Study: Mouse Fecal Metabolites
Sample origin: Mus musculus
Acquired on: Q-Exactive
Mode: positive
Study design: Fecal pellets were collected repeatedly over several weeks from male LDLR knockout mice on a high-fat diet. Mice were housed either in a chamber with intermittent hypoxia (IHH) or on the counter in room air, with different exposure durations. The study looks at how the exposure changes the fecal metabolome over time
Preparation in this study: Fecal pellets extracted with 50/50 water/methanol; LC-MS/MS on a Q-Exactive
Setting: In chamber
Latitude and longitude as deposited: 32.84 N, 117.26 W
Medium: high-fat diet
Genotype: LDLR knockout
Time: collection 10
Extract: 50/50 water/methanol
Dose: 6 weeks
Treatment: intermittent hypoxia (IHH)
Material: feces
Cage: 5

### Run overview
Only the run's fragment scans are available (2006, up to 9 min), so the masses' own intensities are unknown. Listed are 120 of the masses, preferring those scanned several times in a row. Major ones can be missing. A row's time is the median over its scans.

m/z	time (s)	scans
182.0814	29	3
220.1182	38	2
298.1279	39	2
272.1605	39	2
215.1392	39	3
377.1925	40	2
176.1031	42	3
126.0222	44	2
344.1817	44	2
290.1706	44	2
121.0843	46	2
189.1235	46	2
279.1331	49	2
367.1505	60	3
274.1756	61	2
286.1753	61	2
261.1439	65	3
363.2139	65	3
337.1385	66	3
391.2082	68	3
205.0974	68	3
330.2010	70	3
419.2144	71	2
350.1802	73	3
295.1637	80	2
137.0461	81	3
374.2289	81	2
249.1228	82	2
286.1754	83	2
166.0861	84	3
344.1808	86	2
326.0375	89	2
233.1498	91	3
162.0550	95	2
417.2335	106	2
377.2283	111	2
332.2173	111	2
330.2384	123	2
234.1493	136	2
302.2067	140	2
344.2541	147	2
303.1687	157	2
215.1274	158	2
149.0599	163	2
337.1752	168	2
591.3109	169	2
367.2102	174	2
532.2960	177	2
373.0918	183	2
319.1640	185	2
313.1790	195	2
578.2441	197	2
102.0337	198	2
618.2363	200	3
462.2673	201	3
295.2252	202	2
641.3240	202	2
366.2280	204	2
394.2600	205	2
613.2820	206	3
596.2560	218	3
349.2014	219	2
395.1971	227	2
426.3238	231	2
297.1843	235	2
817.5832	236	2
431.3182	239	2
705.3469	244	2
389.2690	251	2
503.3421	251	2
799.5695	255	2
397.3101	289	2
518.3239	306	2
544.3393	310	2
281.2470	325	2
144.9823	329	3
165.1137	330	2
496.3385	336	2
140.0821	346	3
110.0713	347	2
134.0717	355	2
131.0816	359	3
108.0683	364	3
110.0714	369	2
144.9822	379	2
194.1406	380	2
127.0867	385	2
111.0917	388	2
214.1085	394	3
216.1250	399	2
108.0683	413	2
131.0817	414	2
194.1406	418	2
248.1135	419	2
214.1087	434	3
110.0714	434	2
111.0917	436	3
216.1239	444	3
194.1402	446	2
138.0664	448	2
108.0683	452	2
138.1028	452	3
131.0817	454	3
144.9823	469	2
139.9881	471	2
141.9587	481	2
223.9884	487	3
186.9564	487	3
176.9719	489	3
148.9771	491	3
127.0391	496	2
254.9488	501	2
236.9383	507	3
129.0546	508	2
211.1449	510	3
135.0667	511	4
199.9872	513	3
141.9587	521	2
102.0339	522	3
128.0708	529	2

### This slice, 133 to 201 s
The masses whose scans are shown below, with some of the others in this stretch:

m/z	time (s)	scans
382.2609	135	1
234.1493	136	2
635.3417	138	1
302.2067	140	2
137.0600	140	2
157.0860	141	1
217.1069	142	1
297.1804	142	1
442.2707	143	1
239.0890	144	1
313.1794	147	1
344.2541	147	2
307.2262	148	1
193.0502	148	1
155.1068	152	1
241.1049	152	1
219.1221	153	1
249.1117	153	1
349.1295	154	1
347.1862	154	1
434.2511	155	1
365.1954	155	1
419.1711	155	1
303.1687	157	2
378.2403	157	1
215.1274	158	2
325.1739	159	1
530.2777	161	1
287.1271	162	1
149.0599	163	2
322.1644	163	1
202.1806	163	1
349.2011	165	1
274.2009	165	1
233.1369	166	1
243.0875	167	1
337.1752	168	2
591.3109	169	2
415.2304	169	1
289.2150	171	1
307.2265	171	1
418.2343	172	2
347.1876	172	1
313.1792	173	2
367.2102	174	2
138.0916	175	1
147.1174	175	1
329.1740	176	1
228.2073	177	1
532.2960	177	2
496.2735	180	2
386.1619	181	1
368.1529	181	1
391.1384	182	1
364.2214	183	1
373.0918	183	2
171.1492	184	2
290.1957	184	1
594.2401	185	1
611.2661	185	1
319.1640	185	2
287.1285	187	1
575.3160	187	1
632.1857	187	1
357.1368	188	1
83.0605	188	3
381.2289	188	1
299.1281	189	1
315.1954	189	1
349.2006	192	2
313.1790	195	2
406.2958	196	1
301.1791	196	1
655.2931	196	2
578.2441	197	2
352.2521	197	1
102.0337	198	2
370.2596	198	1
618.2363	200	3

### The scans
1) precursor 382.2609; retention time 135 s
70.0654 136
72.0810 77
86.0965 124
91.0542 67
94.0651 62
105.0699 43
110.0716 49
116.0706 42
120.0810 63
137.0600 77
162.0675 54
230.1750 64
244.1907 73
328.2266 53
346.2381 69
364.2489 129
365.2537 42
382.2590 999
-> C21H36NO5+; most likely C21H35NO5 as [M+H]+. No structure assigned.

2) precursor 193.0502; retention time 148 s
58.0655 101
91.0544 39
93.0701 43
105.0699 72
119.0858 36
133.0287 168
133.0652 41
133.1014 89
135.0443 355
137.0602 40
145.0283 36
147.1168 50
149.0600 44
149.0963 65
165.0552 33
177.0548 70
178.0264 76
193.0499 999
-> Best ion formula, uncertain: C10H9O4+.

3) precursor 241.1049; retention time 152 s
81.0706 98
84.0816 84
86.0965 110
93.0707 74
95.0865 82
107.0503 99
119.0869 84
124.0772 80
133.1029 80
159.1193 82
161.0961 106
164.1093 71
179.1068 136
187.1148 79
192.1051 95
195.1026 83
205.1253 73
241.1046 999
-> By mass alone: 95.0865 C7H11+, 86.0965 C5H12N+, 84.0816 C5H10N+, 81.0706 C6H9+. Commonly read as 86.0965 (leucine or isoleucine immonium), 84.0816 (lysine or pipecolate immonium), though other structures fit.

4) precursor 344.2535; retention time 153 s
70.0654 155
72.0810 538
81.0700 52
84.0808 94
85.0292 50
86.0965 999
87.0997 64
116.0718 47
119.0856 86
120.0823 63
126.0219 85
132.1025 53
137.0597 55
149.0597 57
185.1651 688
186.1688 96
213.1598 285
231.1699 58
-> C17H34N3O4+; most likely C17H33N3O4 as [M+H]+. No structure assigned. This scan alone may not settle the call.

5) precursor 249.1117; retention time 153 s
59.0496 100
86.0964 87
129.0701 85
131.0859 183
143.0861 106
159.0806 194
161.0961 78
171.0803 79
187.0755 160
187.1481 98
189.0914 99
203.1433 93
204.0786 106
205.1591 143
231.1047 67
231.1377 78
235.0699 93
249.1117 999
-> Precursor loses C2H4O2 to 189.0914. By mass alone: 143.0861 C11H11+, 131.0859 C10H11+, 129.0701 C10H9+, 86.0964 C5H12N+, 59.0496 C3H7O+. Commonly read as 86.0964 (leucine or isoleucine immonium), though other structures fit.

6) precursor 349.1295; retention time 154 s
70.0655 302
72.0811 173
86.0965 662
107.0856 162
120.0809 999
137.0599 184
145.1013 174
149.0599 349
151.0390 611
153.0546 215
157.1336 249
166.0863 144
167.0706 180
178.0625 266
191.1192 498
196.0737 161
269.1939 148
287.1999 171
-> Ranked ion formulas (unconfirmed): C19H17N4O3+ 0.20. By mass alone: 145.1013 C11H13+, 120.0809 C8H10N+, 86.0965 C5H12N+, 72.0811 C4H10N+, 70.0655 C4H8N+. Commonly read as 120.0809 (phenylalanine immonium), 86.0965 (leucine or isoleucine immonium), 70.0655 (proline immonium), though other structures fit.

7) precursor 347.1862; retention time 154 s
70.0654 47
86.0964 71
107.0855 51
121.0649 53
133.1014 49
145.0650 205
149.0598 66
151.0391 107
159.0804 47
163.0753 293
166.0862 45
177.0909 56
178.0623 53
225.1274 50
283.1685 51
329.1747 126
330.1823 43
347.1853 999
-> Precursor loses H2O to 329.1747. By mass alone: 133.1014 C10H13+, 107.0855 C8H11+, 86.0964 C5H12N+, 70.0654 C4H8N+. Commonly read as 86.0964 (leucine or isoleucine immonium), 70.0654 (proline immonium), though other structures fit.

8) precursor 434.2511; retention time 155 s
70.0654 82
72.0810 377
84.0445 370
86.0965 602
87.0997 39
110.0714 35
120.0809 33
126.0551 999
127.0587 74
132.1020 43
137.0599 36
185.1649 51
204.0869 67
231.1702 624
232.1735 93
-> C19H36N3O8+; most likely C19H35N3O8 as [M+H]+. No structure assigned.

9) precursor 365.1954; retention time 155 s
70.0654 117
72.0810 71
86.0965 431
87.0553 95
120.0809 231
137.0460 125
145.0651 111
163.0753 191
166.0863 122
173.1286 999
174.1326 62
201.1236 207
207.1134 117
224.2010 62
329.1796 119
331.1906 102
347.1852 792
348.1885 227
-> Precursor loses H2O to 347.1852. By mass alone: 120.0809 C8H10N+, 87.0553 C3H7N2O+, 86.0965 C5H12N+, 72.0810 C4H10N+, 70.0654 C4H8N+. Commonly read as 120.0809 (phenylalanine immonium), 86.0965 (leucine or isoleucine immonium), though other structures fit.

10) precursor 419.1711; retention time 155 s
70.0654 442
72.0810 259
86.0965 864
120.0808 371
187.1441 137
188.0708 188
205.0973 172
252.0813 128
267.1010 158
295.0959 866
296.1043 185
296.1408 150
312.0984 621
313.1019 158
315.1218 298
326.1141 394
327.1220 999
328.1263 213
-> By mass alone: 120.0808 C8H10N+, 86.0965 C5H12N+, 72.0810 C4H10N+, 70.0654 C4H8N+. Commonly read as 120.0808 (phenylalanine immonium), 86.0965 (leucine or isoleucine immonium), 70.0654 (proline immonium), though other structures fit.

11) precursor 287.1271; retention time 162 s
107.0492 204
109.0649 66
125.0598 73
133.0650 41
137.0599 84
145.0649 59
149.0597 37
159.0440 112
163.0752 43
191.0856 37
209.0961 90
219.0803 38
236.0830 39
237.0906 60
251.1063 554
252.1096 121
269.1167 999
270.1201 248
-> Ion formula C17H19O4+; adduct and structure open.

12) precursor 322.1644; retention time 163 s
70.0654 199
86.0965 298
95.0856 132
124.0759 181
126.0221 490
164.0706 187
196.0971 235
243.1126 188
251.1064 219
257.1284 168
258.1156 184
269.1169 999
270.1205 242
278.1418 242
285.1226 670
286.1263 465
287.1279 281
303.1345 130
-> Best ion formula, uncertain: C17H24NO5+.

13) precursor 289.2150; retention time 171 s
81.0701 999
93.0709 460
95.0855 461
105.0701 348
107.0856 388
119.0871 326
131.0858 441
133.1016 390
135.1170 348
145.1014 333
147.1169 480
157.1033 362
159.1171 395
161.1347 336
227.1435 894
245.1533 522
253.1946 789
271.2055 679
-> Formula C19H28O2, ion [M+H]+. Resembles Trestolone (C1CC2C(=CC(C)C3C2CCC2(C)C(O)CCC32)CC1=O) but not peak for peak; possibly an isomer. Could also be Normethandrone (CC1(O)CCC2C3CCC4=CC(=O)CCC4C3CCC21C).

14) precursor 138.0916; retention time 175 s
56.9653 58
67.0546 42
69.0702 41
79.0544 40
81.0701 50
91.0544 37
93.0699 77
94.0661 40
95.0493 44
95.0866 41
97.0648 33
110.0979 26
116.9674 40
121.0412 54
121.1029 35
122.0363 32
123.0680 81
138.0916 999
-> Ion formula C8H12NO+; adduct and structure open.

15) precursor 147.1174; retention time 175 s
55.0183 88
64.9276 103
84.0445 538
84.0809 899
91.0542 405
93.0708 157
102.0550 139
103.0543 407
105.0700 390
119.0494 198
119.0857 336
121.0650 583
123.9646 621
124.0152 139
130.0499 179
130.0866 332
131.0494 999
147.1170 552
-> Precursor loses C2H4 to 119.0857, C3H6 to 105.0700, C4H8 to 91.0542. By mass alone: 119.0857 C9H11+, 105.0700 C8H9+, 103.0543 C8H7+, 93.0708 C7H9+, 91.0542 C7H7+. Commonly read as 91.0542 (benzyl or tropylium), though other structures fit.

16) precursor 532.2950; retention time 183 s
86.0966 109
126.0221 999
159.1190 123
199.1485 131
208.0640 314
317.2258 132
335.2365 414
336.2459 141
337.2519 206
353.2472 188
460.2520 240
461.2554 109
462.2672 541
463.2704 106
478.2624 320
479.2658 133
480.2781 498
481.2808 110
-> C26H46NO8S+; most likely C26H45NO8S as [M+H]+. No structure assigned. Class: Steroids and steroid derivatives.
Structure candidates for C26H45NO8S [M+H]+, most likely first:
- CC(CCC(=O)NCCS(=O)(=O)O)C1CCC2(O)C3C(O)CC4CC(O)CC(O)C4(C)C3CCC12C (0.06)
- CC(CCC(=O)NCCS(=O)(=O)O)C1CCC2C3C(O)C(O)C4CC(O)CCC4(C)C3CC(O)C12C (in silico) (0.05)
- CC(CCC(=O)NCCS(=O)(=O)O)C1CCC2C3C(O)CC4C(O)C(O)CCC4(C)C3CC(O)C12C (0.03)
- other (0.86)

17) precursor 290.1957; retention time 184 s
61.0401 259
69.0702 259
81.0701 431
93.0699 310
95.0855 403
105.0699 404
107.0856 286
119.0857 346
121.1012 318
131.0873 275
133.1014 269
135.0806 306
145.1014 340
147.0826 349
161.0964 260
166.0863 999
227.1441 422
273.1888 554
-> Best ion formula, uncertain: C14H28NO5+. This scan alone may not settle the call.

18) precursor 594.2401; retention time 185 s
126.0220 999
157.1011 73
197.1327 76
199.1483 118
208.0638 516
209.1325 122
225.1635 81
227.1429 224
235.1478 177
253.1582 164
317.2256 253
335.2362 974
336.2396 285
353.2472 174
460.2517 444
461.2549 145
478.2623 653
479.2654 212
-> C26H44NO10S2+; most likely C26H43NO10S2 as [M+H]+. No structure assigned.

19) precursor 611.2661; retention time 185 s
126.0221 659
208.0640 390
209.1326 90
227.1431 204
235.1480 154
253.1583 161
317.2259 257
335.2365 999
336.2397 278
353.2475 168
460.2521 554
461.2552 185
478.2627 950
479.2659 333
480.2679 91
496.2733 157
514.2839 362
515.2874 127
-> Comes out with scan 18, and together they fit one molecule, C26H43NO10S2, as [M+H]+ there and [M+NH4]+ here. So this ion is probably C26H47N2O10S2+.

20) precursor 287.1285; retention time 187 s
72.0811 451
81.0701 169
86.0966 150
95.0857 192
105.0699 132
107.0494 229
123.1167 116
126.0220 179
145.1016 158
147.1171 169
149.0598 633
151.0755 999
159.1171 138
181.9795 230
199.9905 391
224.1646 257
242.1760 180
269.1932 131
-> By mass alone: 147.1171 C11H15+, 145.1016 C11H13+, 95.0857 C7H11+, 81.0701 C6H9+, 72.0811 C4H10N+.

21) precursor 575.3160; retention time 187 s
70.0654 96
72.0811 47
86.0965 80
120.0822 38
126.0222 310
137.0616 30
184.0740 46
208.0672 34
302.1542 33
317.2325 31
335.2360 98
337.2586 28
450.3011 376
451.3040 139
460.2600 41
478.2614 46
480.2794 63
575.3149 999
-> By mass alone: 86.0965 C5H12N+, 72.0811 C4H10N+, 70.0654 C4H8N+. Commonly read as 70.0654 (proline immonium), though other structures fit.

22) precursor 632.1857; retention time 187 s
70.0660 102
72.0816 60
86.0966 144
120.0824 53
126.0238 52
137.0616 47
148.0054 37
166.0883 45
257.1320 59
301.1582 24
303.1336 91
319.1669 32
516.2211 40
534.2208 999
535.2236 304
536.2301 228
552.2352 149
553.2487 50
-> By mass alone: 86.0966 C5H12N+, 72.0816 C4H10N+, 70.0660 C4H8N+.

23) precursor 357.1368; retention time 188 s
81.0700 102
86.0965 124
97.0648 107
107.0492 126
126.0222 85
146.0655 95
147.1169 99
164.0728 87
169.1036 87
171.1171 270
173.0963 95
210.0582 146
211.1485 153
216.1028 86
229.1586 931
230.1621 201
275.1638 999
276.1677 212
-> By mass alone: 171.1171 C13H15+, 147.1169 C11H15+, 86.0965 C5H12N+, 81.0700 C6H9+.

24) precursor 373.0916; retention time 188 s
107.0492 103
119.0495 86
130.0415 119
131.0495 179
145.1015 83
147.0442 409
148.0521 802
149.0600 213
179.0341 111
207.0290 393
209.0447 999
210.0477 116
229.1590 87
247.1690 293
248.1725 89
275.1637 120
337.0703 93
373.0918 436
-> [M+H]+ of C19H16O8; a weak lead is COc1c2c(cc3ccc(=O)oc13)OC(c1ccc(O)c(O)c1)C(CO)O2 or something close to it.
Structure candidates for C19H16O8 [M+H]+, most likely first:
- COc1c2c(cc3ccc(=O)oc13)OC(c1ccc(O)c(O)c1)C(CO)O2 (0.10)
- COc1cc2ccc(=O)oc2c2c1OC(c1ccc(O)c(O)c1)C(CO)O2 (in silico) (0.06)
- COc1cc2ccc(=O)oc2c2c1OC(CO)C(c1ccc(O)c(O)c1)O2 (in silico) (0.04)
- other (0.80)

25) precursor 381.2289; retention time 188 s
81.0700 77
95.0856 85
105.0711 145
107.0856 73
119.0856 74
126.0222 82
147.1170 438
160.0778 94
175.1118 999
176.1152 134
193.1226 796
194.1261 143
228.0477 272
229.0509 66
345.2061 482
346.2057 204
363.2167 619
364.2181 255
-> C21H33O6+; most likely C21H32O6 as [M+H]+. No structure assigned.

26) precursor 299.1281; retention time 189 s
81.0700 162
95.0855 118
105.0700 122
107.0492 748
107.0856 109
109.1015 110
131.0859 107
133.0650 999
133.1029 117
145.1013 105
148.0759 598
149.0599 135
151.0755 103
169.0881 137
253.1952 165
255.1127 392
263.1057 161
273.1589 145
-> [M+H]+ of C18H18O4, probably Enterolactone, O=C1OCC(Cc2cccc(O)c2)C1Cc1cccc(O)c1.
Structure candidates for C18H18O4 [M+H]+, most likely first:
- Enterolactone, O=C1OCC(Cc2cccc(O)c2)C1Cc1cccc(O)c1 (0.80)
- 3,4-bis[(4-hydroxyphenyl)methyl]oxolan-2-one, O=C1OCC(Cc2ccc(O)cc2)C1Cc1ccc(O)cc1 (0.03)
- other (0.17)

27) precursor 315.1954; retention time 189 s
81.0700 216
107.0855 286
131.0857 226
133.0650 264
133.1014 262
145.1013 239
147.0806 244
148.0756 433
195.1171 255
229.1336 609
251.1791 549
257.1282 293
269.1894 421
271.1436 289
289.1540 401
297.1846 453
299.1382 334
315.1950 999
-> Ion formula C20H27O3+; adduct and structure open.

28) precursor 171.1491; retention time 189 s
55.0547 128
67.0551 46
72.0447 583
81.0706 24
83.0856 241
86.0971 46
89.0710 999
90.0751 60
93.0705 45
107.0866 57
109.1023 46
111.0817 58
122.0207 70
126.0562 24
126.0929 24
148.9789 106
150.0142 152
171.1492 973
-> [M+H]+ of C9H18N2O; best candidate, uncertain: 3-Cyclohexyl-1,1-dimethylurea, CN(C)C(=O)NC1CCCCC1.
Structure candidates for C9H18N2O [M+H]+, most likely first:
- 3-Cyclohexyl-1,1-dimethylurea, CN(C)C(=O)NC1CCCCC1 (0.62)
- other (0.38)

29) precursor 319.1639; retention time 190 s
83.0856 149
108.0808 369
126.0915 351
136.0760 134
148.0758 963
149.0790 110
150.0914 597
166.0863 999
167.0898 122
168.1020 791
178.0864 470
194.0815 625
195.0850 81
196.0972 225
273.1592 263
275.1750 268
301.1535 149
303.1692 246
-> C17H23N2O4+; most likely C17H22N2O4 as [M+H]+. No structure assigned.

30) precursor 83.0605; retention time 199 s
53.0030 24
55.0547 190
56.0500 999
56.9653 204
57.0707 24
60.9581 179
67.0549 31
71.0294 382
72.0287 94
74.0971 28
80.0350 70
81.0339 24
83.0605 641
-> C4H7N2+; most likely C4H6N2 as [M+H]+. No structure assigned. This scan alone may not settle the call.
Structure candidates for C4H6N2 [M+H]+, most likely first:
- Fomepizole, Cc1cn[nH]c1 (0.42)
- 4-methylimidazole, Cc1cnc[nH]1 (0.07)
- other (0.51)

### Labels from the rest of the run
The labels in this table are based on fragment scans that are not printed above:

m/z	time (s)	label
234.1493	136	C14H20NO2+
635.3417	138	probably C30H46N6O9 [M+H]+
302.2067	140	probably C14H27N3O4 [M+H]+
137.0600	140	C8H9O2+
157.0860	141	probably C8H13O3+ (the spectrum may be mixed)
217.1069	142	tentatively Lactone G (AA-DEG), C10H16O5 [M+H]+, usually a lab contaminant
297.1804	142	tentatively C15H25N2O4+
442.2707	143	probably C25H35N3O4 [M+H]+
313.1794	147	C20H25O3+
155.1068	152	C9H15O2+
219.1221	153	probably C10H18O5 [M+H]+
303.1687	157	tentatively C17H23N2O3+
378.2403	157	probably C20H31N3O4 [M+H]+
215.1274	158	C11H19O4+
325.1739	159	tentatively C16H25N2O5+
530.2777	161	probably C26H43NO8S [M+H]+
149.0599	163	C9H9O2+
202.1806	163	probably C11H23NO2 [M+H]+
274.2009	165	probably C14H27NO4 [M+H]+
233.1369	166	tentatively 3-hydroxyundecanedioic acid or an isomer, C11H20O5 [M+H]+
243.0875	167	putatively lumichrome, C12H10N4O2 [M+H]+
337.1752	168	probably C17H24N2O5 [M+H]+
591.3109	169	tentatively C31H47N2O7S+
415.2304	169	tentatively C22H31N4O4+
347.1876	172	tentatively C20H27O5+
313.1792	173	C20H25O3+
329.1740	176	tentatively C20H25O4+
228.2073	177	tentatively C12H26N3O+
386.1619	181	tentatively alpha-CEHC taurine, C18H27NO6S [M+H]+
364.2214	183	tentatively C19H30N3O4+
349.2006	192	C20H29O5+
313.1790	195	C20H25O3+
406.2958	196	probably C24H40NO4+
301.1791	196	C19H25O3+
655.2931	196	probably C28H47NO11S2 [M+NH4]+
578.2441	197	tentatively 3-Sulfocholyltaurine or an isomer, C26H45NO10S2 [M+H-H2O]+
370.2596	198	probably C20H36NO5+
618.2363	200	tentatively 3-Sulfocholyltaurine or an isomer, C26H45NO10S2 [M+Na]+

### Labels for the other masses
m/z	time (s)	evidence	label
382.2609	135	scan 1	probably C21H35NO5 [M+H]+
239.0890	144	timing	probably [M+Na]+ of the molecule that gives 217.1069 (tentatively Lactone G (AA-DEG)), usually a lab contaminant
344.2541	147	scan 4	probably C17H33N3O4 [M+H]+
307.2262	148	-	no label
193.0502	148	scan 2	tentatively C10H9O4+
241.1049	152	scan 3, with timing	probably [M+Na]+ of the molecule that gives 219.1221 (C10H18O5)
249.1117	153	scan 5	no label
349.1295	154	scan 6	no label
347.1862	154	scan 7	no label
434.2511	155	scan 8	probably C19H35N3O8 [M+H]+
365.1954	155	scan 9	no label
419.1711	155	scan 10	no label
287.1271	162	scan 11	C17H19O4+
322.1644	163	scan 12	tentatively C17H24NO5+
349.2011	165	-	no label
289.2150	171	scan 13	tentatively Trestolone or an isomer, C19H28O2 [M+H]+
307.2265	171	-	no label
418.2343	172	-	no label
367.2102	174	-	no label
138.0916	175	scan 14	C8H12NO+
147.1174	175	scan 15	no label
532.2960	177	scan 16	probably C26H45NO8S [M+H]+
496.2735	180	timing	probably [M+H-2H2O]+ of the molecule that gives 532.2960 (C26H45NO8S)
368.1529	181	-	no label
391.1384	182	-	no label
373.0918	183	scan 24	tentatively COc1c2c(cc3ccc(=O)oc13)OC(c1ccc(O)c(O)c1)C(CO)O2 or an isomer, C19H16O8 [M+H]+
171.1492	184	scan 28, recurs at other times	tentatively 3-Cyclohexyl-1,1-dimethylurea, C9H18N2O [M+H]+ (perhaps background, or a peak's tail)
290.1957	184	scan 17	tentatively C14H28NO5+
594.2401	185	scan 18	probably C26H43NO10S2 [M+H]+
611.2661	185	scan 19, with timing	probably [M+NH4]+ of the molecule that gives 594.2401 (C26H43NO10S2)
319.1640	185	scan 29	probably C17H22N2O4 [M+H]+
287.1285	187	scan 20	no label
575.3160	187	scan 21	no label
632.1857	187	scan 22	no label
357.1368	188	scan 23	no label
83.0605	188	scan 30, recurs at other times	probably C4H6N2 [M+H]+ (perhaps background, or a peak's tail)
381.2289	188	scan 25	probably C21H32O6 [M+H]+
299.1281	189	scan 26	likely Enterolactone, C18H18O4 [M+H]+
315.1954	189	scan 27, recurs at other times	C20H27O3+ (perhaps background, or a peak's tail)
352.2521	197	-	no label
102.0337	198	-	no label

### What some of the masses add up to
- At 142 s, 2 masses probably come from one molecule, tentatively Lactone G (AA-DEG) (C10H16O5), usually a lab contaminant: 217.1069 [M+H]+ and 239.0890 [M+Na]+.
- At 153 s, 2 masses probably come from one molecule, C10H18O5: 219.1221 [M+H]+ and 241.1049 [M+Na]+.
- At 177 s, 2 masses probably come from one molecule, C26H45NO8S: 532.2960 [M+H]+ and 496.2735 [M+H-2H2O]+.
- At 185 s, 2 masses probably come from one molecule, C26H43NO10S2: 594.2401 [M+H]+ and 611.2661 [M+NH4]+.